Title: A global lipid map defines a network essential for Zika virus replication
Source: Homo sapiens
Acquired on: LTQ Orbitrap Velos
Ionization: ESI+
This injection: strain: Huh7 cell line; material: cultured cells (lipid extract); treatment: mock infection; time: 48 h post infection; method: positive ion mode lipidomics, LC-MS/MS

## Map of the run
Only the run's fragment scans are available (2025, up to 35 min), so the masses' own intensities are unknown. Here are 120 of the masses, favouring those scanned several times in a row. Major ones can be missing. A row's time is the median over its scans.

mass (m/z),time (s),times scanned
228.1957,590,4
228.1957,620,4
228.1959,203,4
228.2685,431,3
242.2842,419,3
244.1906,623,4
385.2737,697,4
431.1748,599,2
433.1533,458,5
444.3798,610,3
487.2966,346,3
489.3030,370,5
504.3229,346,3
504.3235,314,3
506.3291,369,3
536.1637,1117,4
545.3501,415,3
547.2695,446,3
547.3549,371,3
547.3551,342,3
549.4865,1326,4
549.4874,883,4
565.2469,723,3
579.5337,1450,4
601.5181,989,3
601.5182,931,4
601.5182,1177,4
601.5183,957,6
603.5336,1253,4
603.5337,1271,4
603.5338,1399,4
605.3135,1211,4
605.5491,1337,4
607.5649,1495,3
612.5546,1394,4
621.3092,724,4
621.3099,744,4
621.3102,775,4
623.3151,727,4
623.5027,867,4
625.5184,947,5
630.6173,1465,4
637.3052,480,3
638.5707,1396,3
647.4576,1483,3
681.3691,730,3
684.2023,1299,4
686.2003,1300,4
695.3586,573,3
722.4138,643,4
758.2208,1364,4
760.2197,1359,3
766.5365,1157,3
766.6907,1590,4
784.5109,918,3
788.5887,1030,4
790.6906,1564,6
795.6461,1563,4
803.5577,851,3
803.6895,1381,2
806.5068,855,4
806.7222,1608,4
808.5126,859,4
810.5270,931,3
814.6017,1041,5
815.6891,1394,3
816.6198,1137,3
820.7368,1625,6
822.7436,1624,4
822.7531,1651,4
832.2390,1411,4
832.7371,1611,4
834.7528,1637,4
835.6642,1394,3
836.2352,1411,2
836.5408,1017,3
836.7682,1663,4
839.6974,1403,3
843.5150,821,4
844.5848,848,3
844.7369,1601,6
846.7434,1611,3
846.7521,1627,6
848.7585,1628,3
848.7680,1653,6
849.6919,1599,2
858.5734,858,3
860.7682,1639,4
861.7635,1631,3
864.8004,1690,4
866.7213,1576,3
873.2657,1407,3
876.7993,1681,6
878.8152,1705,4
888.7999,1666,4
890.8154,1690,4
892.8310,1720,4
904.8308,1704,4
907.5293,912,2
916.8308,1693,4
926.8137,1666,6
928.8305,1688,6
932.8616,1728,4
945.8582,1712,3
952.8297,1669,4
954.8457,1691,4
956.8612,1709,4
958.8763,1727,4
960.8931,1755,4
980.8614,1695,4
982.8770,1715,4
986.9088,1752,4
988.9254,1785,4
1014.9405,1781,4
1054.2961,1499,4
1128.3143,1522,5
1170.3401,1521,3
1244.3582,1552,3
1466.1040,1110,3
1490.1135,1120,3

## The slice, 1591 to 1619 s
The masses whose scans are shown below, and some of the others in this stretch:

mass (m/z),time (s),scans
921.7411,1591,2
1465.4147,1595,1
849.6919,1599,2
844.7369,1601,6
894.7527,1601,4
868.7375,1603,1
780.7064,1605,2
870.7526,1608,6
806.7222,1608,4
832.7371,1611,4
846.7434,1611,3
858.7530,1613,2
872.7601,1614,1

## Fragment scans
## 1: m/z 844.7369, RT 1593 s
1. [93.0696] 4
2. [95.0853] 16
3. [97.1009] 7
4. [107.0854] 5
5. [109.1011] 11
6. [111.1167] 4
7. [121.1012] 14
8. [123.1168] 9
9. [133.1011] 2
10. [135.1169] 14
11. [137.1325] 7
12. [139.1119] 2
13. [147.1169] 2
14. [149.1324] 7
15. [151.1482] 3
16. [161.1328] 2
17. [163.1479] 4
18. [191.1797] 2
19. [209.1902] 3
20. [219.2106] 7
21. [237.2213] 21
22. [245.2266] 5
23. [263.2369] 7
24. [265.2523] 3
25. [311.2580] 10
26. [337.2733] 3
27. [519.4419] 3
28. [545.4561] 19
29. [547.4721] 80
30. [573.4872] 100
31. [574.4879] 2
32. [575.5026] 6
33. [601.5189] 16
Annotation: Lipid: TG 50:4 (C53H94O6, [M+NH4]+). Only the total of carbons and double bonds is known.
Peaks: 601.5189 C39H69O4+; 575.5026 C37H67O4+; 573.4872 C37H65O4+; 547.4721 C35H63O4+; 545.4561 C35H61O4+; 311.2580 C19H35O3+; 263.2369 C18H31O+; 245.2266 C18H29+; 237.2213 C16H29O+; 219.2106 C16H27+; 149.1324 C11H17+; 137.1325 C10H17+; 135.1169 C10H15+; 123.1168 C9H15+; 121.1012 C9H13+; 111.1167 C8H15+; 109.1011 C8H13+; 107.0854 C8H11+; 97.1009 C7H13+; 95.0853 C7H11+

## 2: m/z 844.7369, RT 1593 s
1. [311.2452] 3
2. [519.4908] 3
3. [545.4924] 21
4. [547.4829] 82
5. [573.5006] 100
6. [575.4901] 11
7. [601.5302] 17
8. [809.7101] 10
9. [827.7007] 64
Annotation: Tentative composition C53H98NO6+.

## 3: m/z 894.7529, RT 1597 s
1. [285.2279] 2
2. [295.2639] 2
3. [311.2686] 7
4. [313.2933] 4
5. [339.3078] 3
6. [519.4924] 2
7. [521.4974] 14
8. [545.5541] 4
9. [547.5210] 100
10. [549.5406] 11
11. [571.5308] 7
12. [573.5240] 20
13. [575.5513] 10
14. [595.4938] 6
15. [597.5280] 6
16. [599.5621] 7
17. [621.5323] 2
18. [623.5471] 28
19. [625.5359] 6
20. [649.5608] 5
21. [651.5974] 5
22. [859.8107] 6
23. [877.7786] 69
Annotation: Tentative composition C57H100NO6+. Confidence 0.88. Likely class: Glycerolipids.
Peaks: 599.5621 C37H75O5+; 595.4938 C36H67O6+; 573.5240 C38H69O3+; 571.5308 C35H71O5+; 549.5406 C40H69+; 547.5210 C40H67+; 521.4974 C37H63N+•

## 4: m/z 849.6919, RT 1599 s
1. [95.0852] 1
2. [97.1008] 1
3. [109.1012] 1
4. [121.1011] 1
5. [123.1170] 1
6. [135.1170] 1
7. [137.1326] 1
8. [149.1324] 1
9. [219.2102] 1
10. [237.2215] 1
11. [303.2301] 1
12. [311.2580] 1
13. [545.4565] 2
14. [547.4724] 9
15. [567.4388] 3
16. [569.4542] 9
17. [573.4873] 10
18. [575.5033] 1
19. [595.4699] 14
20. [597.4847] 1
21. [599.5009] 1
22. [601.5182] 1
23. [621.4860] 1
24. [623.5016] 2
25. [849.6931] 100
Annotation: Appears at about the same time as scan 1, and the two masses fit one molecule, C53H94O6, as [M+NH4]+ there and [M+Na]+ here. That would make the ion C53H94NaO6+.
Peaks: 849.6931 precursor; 621.4860 C39H66NaO4+; 311.2580 C19H35O3+; 237.2215 C16H29O+; 219.2102 C16H27+; 135.1170 C10H15+; 121.1011 C9H13+; 109.1012 C8H13+; 97.1008 C7H13+; 95.0852 C7H11+

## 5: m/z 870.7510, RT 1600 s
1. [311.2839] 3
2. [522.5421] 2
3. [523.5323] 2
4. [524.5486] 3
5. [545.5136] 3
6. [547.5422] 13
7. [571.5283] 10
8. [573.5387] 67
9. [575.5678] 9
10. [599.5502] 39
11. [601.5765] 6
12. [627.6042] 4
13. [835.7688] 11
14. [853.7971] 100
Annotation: Tentative composition C55H100NO6+. This scan alone may not settle the call. Much of the strong signal is not assigned to this ion.

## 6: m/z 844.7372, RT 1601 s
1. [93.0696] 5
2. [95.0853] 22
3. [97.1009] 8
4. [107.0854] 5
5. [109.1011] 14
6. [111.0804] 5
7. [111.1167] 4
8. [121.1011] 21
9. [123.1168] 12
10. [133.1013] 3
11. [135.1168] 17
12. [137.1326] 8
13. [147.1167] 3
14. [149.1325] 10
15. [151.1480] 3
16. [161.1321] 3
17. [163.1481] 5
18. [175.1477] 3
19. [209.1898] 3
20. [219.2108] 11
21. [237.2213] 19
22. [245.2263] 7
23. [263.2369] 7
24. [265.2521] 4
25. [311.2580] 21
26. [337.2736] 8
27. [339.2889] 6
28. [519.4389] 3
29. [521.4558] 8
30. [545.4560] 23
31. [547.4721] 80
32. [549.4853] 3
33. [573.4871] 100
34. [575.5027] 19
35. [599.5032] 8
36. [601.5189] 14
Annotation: triacylglycerol; TG 50:4; C53H94O6; [M+NH4]+.
Peaks: 601.5189 C39H69O4+; 599.5032 C39H67O4+; 575.5027 C37H67O4+; 573.4871 C37H65O4+; 547.4721 C35H63O4+; 545.4560 C35H61O4+; 521.4558 C33H61O4+; 339.2889 C21H39O3+; 337.2736 C21H37O3+; 311.2580 C19H35O3+; 263.2369 C18H31O+; 245.2263 C18H29+; 237.2213 C16H29O+; 219.2108 C16H27+; 163.1481 C12H19+; 149.1325 C11H17+; 137.1326 C10H17+; 135.1168 C10H15+; 123.1168 C9H15+; 121.1011 C9H13+; 111.1167 C8H15+; 111.0804 C7H11O+; 109.1011 C8H13+; 107.0854 C8H11+; 97.1009 C7H13+; 95.0853 C7H11+; 93.0696 C7H9+

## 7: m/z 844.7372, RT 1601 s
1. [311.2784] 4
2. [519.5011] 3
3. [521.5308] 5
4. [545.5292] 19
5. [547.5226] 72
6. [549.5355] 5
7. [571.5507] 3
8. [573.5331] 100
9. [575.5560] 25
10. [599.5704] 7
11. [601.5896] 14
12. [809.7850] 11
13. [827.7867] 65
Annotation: Tentative composition C53H98NO6+.

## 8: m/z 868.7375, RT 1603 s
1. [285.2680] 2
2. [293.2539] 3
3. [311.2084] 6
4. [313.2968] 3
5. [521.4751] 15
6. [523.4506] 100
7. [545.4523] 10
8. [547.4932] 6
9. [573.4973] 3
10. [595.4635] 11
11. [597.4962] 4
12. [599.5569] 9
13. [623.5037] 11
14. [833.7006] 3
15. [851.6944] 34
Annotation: C55H98NO6+; most likely C55H94O6 as [M+NH4]+. No structure assigned. Confidence 0.92. Likely class: Glycerolipids.
Peaks: 623.5037 C41H67O4+; 547.4932 C32H67O6+; 523.4506 C36H59O2+

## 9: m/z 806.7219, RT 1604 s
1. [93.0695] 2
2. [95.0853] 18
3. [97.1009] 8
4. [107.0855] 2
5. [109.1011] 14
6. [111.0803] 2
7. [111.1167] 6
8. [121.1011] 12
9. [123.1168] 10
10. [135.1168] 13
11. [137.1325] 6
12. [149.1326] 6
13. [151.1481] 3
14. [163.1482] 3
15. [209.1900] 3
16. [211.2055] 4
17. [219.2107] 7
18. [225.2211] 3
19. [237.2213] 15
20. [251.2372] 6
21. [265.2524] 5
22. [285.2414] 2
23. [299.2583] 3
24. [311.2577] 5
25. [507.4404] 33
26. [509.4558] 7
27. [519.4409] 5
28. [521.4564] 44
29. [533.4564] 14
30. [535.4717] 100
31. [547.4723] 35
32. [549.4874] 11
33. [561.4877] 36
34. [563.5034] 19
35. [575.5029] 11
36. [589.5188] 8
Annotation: [M+NH4]+ of TG 47:2, C50H92O6 (rule-based lipid annotation).
Peaks: 589.5188 C38H69O4+; 575.5029 C37H67O4+; 563.5034 C36H67O4+; 561.4877 C36H65O4+; 549.4874 C35H65O4+; 547.4723 C35H63O4+; 535.4717 C34H63O4+; 533.4564 C34H61O4+; 521.4564 C33H61O4+; 519.4409 C33H59O4+; 509.4558 C32H61O4+; 507.4404 C32H59O4+; 311.2577 C19H35O3+; 265.2524 C18H33O+; 251.2372 C17H31O+; 237.2213 C16H29O+; 219.2107 C16H27+; 211.2055 C14H27O+; 149.1326 C11H17+; 137.1325 C10H17+; 135.1168 C10H15+; 123.1168 C9H15+; 121.1011 C9H13+; 111.1167 C8H15+; 109.1011 C8H13+; 97.1009 C7H13+; 95.0853 C7H11+

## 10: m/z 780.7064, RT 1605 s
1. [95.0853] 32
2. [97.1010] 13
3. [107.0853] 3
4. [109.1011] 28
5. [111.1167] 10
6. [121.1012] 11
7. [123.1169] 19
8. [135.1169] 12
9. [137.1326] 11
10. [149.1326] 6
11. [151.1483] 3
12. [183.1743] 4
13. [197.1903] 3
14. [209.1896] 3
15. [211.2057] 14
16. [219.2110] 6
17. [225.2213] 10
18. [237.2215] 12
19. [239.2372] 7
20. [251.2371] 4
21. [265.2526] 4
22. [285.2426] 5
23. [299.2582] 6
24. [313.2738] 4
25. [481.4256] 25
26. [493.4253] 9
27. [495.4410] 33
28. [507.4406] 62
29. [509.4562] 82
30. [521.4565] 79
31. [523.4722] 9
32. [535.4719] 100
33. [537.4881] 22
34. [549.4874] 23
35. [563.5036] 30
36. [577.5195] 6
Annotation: Lipid: TG 45:1 (C48H90O6, [M+NH4]+).
Peaks: 577.5195 C37H69O4+; 563.5036 C36H67O4+; 549.4874 C35H65O4+; 537.4881 C34H65O4+; 535.4719 C34H63O4+; 523.4722 C33H63O4+; 521.4565 C33H61O4+; 509.4562 C32H61O4+; 507.4406 C32H59O4+; 495.4410 C31H59O4+; 493.4253 C31H57O4+; 481.4256 C30H57O4+; 299.2582 C18H35O3+; 285.2426 C17H33O3+; 265.2526 C18H33O+; 251.2371 C17H31O+; 239.2372 C16H31O+; 237.2215 C16H29O+; 225.2213 C15H29O+; 219.2110 C16H27+; 211.2057 C14H27O+; 183.1743 C12H23O+; 149.1326 C11H17+; 137.1326 C10H17+; 135.1169 C10H15+; 123.1169 C9H15+; 121.1012 C9H13+; 111.1167 C8H15+; 109.1011 C8H13+; 97.1010 C7H13+; 95.0853 C7H11+

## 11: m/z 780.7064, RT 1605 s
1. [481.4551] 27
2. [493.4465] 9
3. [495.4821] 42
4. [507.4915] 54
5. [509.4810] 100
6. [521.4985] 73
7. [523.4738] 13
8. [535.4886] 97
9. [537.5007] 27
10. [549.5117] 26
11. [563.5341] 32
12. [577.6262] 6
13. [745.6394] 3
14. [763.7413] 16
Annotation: Tentative composition C48H94NO6+.

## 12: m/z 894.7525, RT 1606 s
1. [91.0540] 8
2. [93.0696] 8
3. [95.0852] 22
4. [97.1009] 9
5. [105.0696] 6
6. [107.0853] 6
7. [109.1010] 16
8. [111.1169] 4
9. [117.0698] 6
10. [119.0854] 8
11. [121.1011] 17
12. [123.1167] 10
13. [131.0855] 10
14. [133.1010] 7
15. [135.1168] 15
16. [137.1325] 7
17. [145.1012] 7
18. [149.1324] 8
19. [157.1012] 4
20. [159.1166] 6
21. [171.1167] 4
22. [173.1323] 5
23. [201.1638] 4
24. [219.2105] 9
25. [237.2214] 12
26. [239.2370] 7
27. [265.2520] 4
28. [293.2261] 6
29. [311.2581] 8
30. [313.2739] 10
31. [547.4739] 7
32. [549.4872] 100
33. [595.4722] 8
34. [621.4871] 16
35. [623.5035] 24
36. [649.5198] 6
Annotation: Lipid: TG 54:7 (C57H96O6, [M+NH4]+).
Peaks: 649.5198 C43H69O4+; 623.5035 C41H67O4+; 621.4871 C41H65O4+; 595.4722 C39H63O4+; 549.4872 C35H65O4+; 547.4739 C35H63O4+; 313.2739 C19H37O3+; 311.2581 C19H35O3+; 293.2261 C22H29+; 265.2520 C18H33O+; 239.2370 C16H31O+; 237.2214 C16H29O+; 219.2105 C16H27+; 201.1638 C15H21+; 173.1323 C13H17+; 171.1167 C13H15+; 159.1166 C12H15+; 157.1012 C12H13+; 149.1324 C11H17+; 145.1012 C11H13+; 137.1325 C10H17+; 135.1168 C10H15+; 133.1010 C10H13+; 131.0855 C10H11+; 123.1167 C9H15+; 121.1011 C9H13+; 119.0854 C9H11+; 117.0698 C9H9+; 111.1169 C8H15+; 109.1010 C8H13+; 107.0853 C8H11+; 105.0696 C8H9+; 97.1009 C7H13+; 95.0852 C7H11+; 93.0696 C7H9+; 91.0540 C7H7+

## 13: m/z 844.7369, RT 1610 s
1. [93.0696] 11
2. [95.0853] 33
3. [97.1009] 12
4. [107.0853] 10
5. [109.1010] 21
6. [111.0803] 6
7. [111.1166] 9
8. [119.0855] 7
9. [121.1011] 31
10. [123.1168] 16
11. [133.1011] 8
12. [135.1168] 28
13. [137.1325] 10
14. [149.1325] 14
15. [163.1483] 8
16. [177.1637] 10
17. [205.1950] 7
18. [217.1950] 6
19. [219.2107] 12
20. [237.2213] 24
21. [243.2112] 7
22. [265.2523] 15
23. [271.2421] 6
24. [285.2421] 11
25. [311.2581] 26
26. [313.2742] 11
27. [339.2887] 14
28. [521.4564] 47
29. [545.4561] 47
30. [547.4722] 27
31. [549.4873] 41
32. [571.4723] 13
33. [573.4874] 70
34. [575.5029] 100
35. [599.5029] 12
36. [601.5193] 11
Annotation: Lipid: TG 50:4 (C53H94O6, [M+NH4]+).
Peaks: 601.5193 C39H69O4+; 599.5029 C39H67O4+; 575.5029 C37H67O4+; 573.4874 C37H65O4+; 571.4723 C37H63O4+; 549.4873 C35H65O4+; 547.4722 C35H63O4+; 545.4561 C35H61O4+; 521.4564 C33H61O4+; 339.2887 C21H39O3+; 313.2742 C19H37O3+; 311.2581 C19H35O3+; 285.2421 C17H33O3+; 271.2421 C20H31+; 265.2523 C18H33O+; 243.2112 C18H27+; 237.2213 C16H29O+; 219.2107 C16H27+; 217.1950 C16H25+; 205.1950 C15H25+; 177.1637 C13H21+; 163.1483 C12H19+; 149.1325 C11H17+; 137.1325 C10H17+; 135.1168 C10H15+; 133.1011 C10H13+; 123.1168 C9H15+; 121.1011 C9H13+; 119.0855 C9H11+; 111.1166 C8H15+; 111.0803 C7H11O+; 109.1010 C8H13+; 107.0853 C8H11+; 97.1009 C7H13+; 95.0853 C7H11+; 93.0696 C7H9+

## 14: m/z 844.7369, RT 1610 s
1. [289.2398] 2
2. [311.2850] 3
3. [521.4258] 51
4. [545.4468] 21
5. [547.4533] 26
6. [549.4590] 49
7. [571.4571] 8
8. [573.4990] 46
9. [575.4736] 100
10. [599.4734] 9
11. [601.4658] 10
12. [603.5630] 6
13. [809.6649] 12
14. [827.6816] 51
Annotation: Tentative composition C53H98NO6+. Much of the strong signal is not assigned to this ion.

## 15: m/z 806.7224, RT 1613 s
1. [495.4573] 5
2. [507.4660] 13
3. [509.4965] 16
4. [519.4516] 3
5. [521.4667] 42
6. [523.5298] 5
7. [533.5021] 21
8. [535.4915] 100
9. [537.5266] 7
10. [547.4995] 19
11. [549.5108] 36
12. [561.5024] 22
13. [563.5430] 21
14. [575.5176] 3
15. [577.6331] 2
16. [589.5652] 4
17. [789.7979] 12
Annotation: Tentative composition C50H96NO6+.

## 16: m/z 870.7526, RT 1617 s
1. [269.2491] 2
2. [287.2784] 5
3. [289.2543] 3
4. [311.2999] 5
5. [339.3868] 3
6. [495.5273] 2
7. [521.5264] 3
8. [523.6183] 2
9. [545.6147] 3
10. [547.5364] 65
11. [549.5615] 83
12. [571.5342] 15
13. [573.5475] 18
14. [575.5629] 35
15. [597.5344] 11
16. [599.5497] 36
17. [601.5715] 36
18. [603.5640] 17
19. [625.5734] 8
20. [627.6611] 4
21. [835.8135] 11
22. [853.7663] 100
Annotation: Tentative composition C55H100NO6+.

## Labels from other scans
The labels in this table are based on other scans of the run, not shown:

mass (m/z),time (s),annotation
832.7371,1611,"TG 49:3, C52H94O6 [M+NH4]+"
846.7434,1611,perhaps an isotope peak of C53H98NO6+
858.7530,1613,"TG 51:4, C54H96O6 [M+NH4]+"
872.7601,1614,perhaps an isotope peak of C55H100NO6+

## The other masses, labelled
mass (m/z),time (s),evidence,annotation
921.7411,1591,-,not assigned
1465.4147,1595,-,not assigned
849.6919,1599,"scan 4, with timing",probably [M+Na]+ of the molecule that gives 844.7369 (TG 50:4)
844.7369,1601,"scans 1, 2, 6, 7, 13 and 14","TG 50:4, C53H94O6 [M+NH4]+"
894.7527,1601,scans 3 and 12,"TG 54:7, C57H96O6 [M+NH4]+"
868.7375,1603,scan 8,probably C55H94O6 [M+NH4]+
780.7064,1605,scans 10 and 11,"TG 45:1, C48H90O6 [M+NH4]+"
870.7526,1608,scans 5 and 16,tentatively C55H100NO6+ (the spectrum may be mixed)
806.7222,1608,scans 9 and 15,"TG 47:2, C50H92O6 [M+NH4]+"

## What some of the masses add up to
- At 1601 s, 2 masses probably come from one molecule, TG 50:4 (C53H94O6): 844.7369 [M+NH4]+ and 849.6919 [M+Na]+.